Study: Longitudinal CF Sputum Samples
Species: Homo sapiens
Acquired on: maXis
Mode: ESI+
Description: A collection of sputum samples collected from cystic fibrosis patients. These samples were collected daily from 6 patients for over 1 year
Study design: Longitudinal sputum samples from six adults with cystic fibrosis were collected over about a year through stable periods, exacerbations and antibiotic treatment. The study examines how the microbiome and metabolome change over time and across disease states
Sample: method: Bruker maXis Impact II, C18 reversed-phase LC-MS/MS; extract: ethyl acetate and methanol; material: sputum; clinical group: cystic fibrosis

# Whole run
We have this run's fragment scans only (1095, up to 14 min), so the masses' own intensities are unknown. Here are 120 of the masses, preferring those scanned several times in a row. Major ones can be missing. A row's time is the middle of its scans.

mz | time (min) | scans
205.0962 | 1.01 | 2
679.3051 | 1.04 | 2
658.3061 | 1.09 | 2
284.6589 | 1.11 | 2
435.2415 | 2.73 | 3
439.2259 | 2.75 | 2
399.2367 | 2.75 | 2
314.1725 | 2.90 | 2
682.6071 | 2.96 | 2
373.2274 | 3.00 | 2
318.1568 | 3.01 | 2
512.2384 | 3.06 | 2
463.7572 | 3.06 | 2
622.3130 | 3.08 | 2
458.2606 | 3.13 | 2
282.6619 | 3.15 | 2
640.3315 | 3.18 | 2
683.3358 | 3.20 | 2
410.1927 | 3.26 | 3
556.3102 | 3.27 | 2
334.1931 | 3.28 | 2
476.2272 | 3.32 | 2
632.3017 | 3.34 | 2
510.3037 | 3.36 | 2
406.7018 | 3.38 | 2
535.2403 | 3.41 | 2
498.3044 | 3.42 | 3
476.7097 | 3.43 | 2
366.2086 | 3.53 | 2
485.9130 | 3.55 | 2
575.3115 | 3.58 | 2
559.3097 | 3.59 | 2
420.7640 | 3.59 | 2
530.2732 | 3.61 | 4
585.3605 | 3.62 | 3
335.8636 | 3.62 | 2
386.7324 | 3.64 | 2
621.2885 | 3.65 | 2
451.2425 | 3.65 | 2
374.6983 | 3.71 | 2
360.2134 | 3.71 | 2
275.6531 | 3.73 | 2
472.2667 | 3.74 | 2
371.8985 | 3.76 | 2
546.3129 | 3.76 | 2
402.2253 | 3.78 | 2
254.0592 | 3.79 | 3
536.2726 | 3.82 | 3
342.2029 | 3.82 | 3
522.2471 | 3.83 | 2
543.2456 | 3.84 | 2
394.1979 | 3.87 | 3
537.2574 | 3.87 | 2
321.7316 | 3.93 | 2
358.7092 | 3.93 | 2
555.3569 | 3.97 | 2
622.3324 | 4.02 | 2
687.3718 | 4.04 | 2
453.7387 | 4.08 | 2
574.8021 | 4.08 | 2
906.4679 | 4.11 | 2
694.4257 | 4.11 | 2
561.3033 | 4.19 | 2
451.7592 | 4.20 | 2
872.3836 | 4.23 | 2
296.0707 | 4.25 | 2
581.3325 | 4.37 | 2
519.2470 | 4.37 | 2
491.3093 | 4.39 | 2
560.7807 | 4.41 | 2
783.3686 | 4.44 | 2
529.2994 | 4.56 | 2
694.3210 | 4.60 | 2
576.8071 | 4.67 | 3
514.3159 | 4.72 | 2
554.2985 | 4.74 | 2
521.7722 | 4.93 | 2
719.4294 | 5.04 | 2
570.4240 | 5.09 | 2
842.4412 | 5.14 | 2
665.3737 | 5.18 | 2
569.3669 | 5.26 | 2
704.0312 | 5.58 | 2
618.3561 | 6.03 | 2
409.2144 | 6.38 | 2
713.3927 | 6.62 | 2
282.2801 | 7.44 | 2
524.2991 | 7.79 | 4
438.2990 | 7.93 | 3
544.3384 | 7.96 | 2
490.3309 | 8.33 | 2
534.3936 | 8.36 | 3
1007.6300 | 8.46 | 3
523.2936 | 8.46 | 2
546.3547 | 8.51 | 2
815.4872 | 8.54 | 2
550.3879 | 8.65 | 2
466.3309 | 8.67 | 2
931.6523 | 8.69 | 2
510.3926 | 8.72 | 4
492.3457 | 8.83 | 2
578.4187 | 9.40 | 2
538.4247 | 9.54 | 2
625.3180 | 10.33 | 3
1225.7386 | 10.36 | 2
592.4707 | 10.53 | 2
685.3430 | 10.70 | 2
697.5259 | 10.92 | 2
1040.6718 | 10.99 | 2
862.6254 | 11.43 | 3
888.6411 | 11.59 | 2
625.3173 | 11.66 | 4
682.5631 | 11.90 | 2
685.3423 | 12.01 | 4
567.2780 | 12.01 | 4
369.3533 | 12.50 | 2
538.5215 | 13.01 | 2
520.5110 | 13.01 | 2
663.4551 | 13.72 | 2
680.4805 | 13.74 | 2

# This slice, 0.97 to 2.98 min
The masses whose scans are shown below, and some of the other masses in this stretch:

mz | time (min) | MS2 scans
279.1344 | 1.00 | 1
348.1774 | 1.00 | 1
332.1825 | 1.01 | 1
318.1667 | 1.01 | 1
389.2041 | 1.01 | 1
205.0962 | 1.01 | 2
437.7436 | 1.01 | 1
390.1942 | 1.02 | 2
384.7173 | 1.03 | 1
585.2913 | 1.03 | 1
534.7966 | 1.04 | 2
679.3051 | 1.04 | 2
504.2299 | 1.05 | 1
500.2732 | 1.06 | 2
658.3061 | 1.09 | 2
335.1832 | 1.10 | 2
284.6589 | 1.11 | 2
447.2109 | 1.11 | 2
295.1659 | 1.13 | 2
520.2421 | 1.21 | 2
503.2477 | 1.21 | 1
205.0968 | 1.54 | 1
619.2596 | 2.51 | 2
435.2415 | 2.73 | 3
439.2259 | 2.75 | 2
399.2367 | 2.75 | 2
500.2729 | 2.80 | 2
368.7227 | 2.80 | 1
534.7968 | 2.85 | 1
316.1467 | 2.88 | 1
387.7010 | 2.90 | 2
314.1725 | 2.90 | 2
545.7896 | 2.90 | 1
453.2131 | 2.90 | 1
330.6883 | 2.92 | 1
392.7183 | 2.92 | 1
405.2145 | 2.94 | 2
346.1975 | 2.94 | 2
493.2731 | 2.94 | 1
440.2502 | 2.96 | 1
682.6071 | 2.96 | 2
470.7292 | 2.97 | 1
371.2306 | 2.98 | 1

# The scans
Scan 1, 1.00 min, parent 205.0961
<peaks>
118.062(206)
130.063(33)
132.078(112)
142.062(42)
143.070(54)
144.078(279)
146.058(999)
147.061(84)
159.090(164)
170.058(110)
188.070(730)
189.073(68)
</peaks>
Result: Mass differences fit NH3 to 188.070, H2O + NH3 to 170.058, CH2O2 to 159.090. Small ions: 143.070 C7H11O3+.

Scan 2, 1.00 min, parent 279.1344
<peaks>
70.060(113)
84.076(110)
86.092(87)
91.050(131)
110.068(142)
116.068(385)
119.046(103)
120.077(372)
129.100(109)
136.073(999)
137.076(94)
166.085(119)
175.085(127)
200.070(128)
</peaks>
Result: Ion C14H19N2O4+, likely [M+H]+ of C14H18N2O4; structure open. (p = 0.97).
Ranked candidates for C14H18N2O4 [M+H]+: tyrosyl-proline, NC(Cc1ccc(O)cc1)C(=O)N1CCCC1C(=O)O (14%) | none of these (86%)

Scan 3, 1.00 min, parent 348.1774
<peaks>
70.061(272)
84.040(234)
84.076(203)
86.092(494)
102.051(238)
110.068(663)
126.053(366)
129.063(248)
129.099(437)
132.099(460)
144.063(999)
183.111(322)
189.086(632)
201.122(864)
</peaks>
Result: Ion formula probably C14H26N3O7+.

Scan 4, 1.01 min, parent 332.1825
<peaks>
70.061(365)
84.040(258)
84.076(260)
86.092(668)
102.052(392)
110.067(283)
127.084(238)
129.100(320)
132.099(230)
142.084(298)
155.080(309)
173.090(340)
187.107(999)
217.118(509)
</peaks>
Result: Ion formula probably C14H26N3O6+. The call may need more than this one scan.

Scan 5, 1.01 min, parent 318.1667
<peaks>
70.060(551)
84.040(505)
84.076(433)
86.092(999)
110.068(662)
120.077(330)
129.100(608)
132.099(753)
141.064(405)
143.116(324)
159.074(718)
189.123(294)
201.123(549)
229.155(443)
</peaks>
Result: Mass differences fit C5H7NO3 to 189.123. Ion formula probably C13H24N3O6+.

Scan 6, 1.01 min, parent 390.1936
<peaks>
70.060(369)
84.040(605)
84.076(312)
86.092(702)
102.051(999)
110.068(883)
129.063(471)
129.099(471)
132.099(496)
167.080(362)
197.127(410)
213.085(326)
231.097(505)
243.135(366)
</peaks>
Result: No confident match or formula.

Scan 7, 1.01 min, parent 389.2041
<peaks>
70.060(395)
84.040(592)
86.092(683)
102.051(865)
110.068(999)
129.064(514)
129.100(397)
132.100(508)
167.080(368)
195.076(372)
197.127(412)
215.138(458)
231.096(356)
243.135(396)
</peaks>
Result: Ion formula probably C16H29N4O7+.

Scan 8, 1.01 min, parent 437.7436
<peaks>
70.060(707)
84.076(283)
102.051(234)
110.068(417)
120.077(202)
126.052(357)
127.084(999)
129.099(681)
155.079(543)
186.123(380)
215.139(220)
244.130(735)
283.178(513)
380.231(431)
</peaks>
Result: Unassigned.

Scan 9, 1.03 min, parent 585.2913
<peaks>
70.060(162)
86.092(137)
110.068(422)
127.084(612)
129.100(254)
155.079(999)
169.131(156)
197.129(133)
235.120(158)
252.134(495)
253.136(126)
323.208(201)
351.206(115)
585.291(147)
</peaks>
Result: Ion formula probably C25H41N6O10+. (p = 0.74).
Ranked candidates for C25H40N6O10 [M+H]+: CC(C)C(NC(=O)C1CCCN1C(=O)C1CCCN1C(=O)CN)C(=O)NC(CO)C(=O)NC(CCC(=O)O)C(=O)O (in silico) (18%) | none of these (82%)

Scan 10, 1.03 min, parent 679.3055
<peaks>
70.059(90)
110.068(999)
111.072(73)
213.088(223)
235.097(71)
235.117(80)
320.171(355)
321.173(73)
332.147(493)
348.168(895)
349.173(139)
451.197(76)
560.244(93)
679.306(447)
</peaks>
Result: Ion formula probably C29H43N8O11+. (p = 0.65).
Ranked candidates for C29H42N8O11 [M+H]+: CC(C)C(NC(=O)C1CCC(=O)N1)C(=O)NC(Cc1cnc[nH]1)C(=O)N1CCCC1C(=O)NC(CC(=O)O)C(=O)NC(C(=O)O)C(C)O (in silico) (11%) | none of these (89%)

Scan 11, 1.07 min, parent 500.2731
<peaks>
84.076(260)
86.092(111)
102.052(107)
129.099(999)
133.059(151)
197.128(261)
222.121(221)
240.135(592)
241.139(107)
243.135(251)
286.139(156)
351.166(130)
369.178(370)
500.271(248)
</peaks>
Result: Ion formula probably C22H38N5O8+. The call may need more than this one scan. (p = 0.67)

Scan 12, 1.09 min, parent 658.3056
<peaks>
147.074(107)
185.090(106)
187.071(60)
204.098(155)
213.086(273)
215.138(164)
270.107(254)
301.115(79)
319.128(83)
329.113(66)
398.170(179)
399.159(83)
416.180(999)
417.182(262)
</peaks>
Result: Tentatively CC(C)CC(NC(=O)C(N)CCC(=O)O)C(=O)N1CCCC1C(=O)NC(CC(=O)O)C(=O)NCC(=O)NC(CCC(N)=O)C(=O)O or a related isomer (C27H43N7O12, [M+H]+). (p = 0.51).
Ranked candidates for C27H43N7O12 [M+H]+: CC(C)CC(NC(=O)C(N)CCC(=O)O)C(=O)N1CCCC1C(=O)NC(CC(=O)O)C(=O)NCC(=O)NC(CCC(N)=O)C(=O)O (13%) | CCC(C)C(NC(=O)C(N)CCC(=O)O)C(=O)N1CCCC1C(=O)NC(CC(=O)O)C(=O)NCC(=O)NC(CCC(N)=O)C(=O)O (in silico) (6%) | none of these (81%)

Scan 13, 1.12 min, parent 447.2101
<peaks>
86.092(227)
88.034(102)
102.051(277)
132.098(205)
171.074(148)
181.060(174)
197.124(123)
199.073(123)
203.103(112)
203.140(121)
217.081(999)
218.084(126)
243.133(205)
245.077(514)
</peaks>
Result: Ion formula probably C18H31N4O9+. (p = 0.55)

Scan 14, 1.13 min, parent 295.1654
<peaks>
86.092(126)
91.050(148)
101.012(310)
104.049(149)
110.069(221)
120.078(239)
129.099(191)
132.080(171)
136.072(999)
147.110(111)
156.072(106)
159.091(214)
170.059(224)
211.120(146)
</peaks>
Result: Tentatively H-Tyr-Leu-OH, CC(C)CC(NC(=O)C(N)Cc1ccc(O)cc1)C(=O)O or a related isomer (C15H22N2O4, [M+H]+). (p = 0.66)

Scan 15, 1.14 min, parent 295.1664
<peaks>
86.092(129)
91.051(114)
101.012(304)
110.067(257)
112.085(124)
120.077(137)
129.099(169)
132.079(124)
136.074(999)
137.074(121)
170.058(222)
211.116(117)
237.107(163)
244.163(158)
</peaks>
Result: Ion formula C15H23N2O4+; adduct and structure open.

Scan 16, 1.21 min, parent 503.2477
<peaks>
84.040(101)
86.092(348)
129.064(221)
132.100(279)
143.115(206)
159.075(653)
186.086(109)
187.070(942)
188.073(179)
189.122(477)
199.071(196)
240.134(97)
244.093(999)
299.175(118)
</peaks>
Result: Ion C20H35N6O9+, likely [M+H]+ of C20H34N6O9; structure open. (p = 0.74)

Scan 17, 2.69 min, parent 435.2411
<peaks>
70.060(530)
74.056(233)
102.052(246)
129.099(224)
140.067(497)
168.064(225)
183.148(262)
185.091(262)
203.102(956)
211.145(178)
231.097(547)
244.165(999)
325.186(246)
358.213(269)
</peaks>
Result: Reads as magnesium adduct ion (MgC15H38N3O8Na+). (p = 0.59)

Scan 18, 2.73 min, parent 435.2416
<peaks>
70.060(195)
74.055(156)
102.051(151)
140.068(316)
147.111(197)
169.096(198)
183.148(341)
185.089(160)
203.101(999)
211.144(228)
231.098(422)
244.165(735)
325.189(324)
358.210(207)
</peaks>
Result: Reads as magnesium adduct ion (MgC15H38N3O8Na+). (p = 0.59)

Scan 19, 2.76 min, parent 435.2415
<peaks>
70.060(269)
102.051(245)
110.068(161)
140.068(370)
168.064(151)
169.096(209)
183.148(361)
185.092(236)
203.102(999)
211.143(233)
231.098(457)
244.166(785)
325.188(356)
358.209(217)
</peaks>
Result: Reads as magnesium adduct ion (MgC15H38N3O8Na+). (p = 0.59)

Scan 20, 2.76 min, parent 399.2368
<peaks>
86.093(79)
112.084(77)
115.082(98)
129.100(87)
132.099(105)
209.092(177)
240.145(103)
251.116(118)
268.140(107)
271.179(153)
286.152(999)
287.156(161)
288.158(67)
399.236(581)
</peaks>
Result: Ion C17H31N6O5+, likely [M+H]+ of C17H30N6O5; structure open. A better scan would help confirm this. (p = 0.90)

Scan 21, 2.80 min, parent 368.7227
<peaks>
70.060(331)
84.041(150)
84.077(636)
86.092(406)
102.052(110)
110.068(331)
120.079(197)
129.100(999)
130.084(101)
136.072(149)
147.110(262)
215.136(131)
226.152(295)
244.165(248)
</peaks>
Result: No confident match or formula.

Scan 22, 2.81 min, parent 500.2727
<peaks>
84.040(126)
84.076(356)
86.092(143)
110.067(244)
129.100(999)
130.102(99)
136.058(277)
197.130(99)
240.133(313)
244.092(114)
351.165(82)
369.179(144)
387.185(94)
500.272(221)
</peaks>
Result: No confident match or formula.

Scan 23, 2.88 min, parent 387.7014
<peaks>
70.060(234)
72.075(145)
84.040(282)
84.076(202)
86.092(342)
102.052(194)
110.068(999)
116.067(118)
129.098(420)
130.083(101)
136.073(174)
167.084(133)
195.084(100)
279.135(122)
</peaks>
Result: Not annotated.

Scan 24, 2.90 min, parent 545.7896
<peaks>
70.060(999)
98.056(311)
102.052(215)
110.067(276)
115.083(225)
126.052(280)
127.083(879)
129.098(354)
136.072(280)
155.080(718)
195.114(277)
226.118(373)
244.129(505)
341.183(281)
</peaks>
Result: No annotation.

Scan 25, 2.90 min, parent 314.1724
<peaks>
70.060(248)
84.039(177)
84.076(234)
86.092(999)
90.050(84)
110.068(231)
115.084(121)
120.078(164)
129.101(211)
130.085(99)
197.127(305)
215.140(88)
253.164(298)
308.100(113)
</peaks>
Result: Ion formula probably C14H24N3O5+. The call may need more than this one scan.

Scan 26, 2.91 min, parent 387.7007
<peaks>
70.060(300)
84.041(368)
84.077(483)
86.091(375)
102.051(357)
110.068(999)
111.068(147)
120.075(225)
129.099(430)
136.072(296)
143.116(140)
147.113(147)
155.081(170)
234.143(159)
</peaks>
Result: Unassigned.

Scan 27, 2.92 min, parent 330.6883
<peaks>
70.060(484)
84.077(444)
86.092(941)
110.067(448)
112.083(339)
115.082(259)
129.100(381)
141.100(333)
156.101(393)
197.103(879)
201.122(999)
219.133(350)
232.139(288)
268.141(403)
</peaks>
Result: Not annotated.

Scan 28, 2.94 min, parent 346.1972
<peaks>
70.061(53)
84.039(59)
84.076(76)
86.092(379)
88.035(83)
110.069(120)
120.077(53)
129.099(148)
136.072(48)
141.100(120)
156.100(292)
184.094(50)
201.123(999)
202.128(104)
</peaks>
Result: Ion C15H28N3O6+, likely [M+H]+ of C15H27N3O6; structure open.

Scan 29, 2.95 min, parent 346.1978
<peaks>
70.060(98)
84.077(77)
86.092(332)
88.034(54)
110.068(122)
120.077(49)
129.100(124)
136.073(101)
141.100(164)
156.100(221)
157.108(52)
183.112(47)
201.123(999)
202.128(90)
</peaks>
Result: Ion C15H28N3O6+, likely [M+H]+ of C15H27N3O6; structure open. (p = 0.95).
Ranked candidates for C15H27N3O6 [M+H]+: Asp-Ile-Val, CCC(C)C(NC(=O)C(N)CC(=O)O)C(=O)NC(C(=O)O)C(C)C (15%) | Asp-Leu-Val, CC(C)CC(NC(=O)C(N)CC(=O)O)C(=O)NC(C(=O)O)C(C)C (12%) | none of these (73%)

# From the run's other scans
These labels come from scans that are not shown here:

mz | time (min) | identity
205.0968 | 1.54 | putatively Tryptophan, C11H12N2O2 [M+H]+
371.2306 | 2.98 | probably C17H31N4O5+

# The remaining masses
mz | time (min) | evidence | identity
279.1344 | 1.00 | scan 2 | probably C14H18N2O4 [M+H]+
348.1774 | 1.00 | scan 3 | tentatively C14H26N3O7+
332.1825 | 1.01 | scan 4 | tentatively C14H26N3O6+
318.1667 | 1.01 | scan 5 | tentatively C13H24N3O6+
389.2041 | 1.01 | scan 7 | tentatively C16H29N4O7+
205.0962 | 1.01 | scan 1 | unlabelled
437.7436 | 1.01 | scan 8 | unlabelled
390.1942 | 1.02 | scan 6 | unlabelled
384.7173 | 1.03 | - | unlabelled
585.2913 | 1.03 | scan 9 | tentatively C25H41N6O10+
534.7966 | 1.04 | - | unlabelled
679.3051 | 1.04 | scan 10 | tentatively C29H43N8O11+
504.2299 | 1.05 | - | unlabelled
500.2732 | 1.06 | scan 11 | tentatively C22H38N5O8+
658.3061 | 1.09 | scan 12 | tentatively CC(C)CC(NC(=O)C(N)CCC(=O)O)C(=O)N1CCCC1C(=O)NC(CC(=O)O)C(=O)NCC(=O)NC(CCC(N)=O)C(=O)O or an isomer, C27H43N7O12 [M+H]+
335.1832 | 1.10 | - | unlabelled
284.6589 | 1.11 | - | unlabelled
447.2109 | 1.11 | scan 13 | tentatively C18H31N4O9+
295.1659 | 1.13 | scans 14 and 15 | tentatively H-Tyr-Leu-OH or an isomer, C15H22N2O4 [M+H]+
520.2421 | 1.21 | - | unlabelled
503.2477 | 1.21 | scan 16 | probably C20H34N6O9 [M+H]+
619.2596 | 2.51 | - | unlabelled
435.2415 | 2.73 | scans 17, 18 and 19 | probably a magnesium adduct ion
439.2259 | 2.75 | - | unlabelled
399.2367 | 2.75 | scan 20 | probably C17H30N6O5 [M+H]+
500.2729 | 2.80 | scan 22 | unlabelled
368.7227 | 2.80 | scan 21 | unlabelled
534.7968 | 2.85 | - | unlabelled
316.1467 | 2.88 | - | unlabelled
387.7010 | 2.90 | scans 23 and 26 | unlabelled
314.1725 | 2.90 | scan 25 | tentatively C14H24N3O5+
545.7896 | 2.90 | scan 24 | unlabelled
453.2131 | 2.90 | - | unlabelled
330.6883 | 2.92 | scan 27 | unlabelled
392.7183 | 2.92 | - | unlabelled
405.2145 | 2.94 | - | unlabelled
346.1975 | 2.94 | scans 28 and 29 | probably C15H27N3O6 [M+H]+
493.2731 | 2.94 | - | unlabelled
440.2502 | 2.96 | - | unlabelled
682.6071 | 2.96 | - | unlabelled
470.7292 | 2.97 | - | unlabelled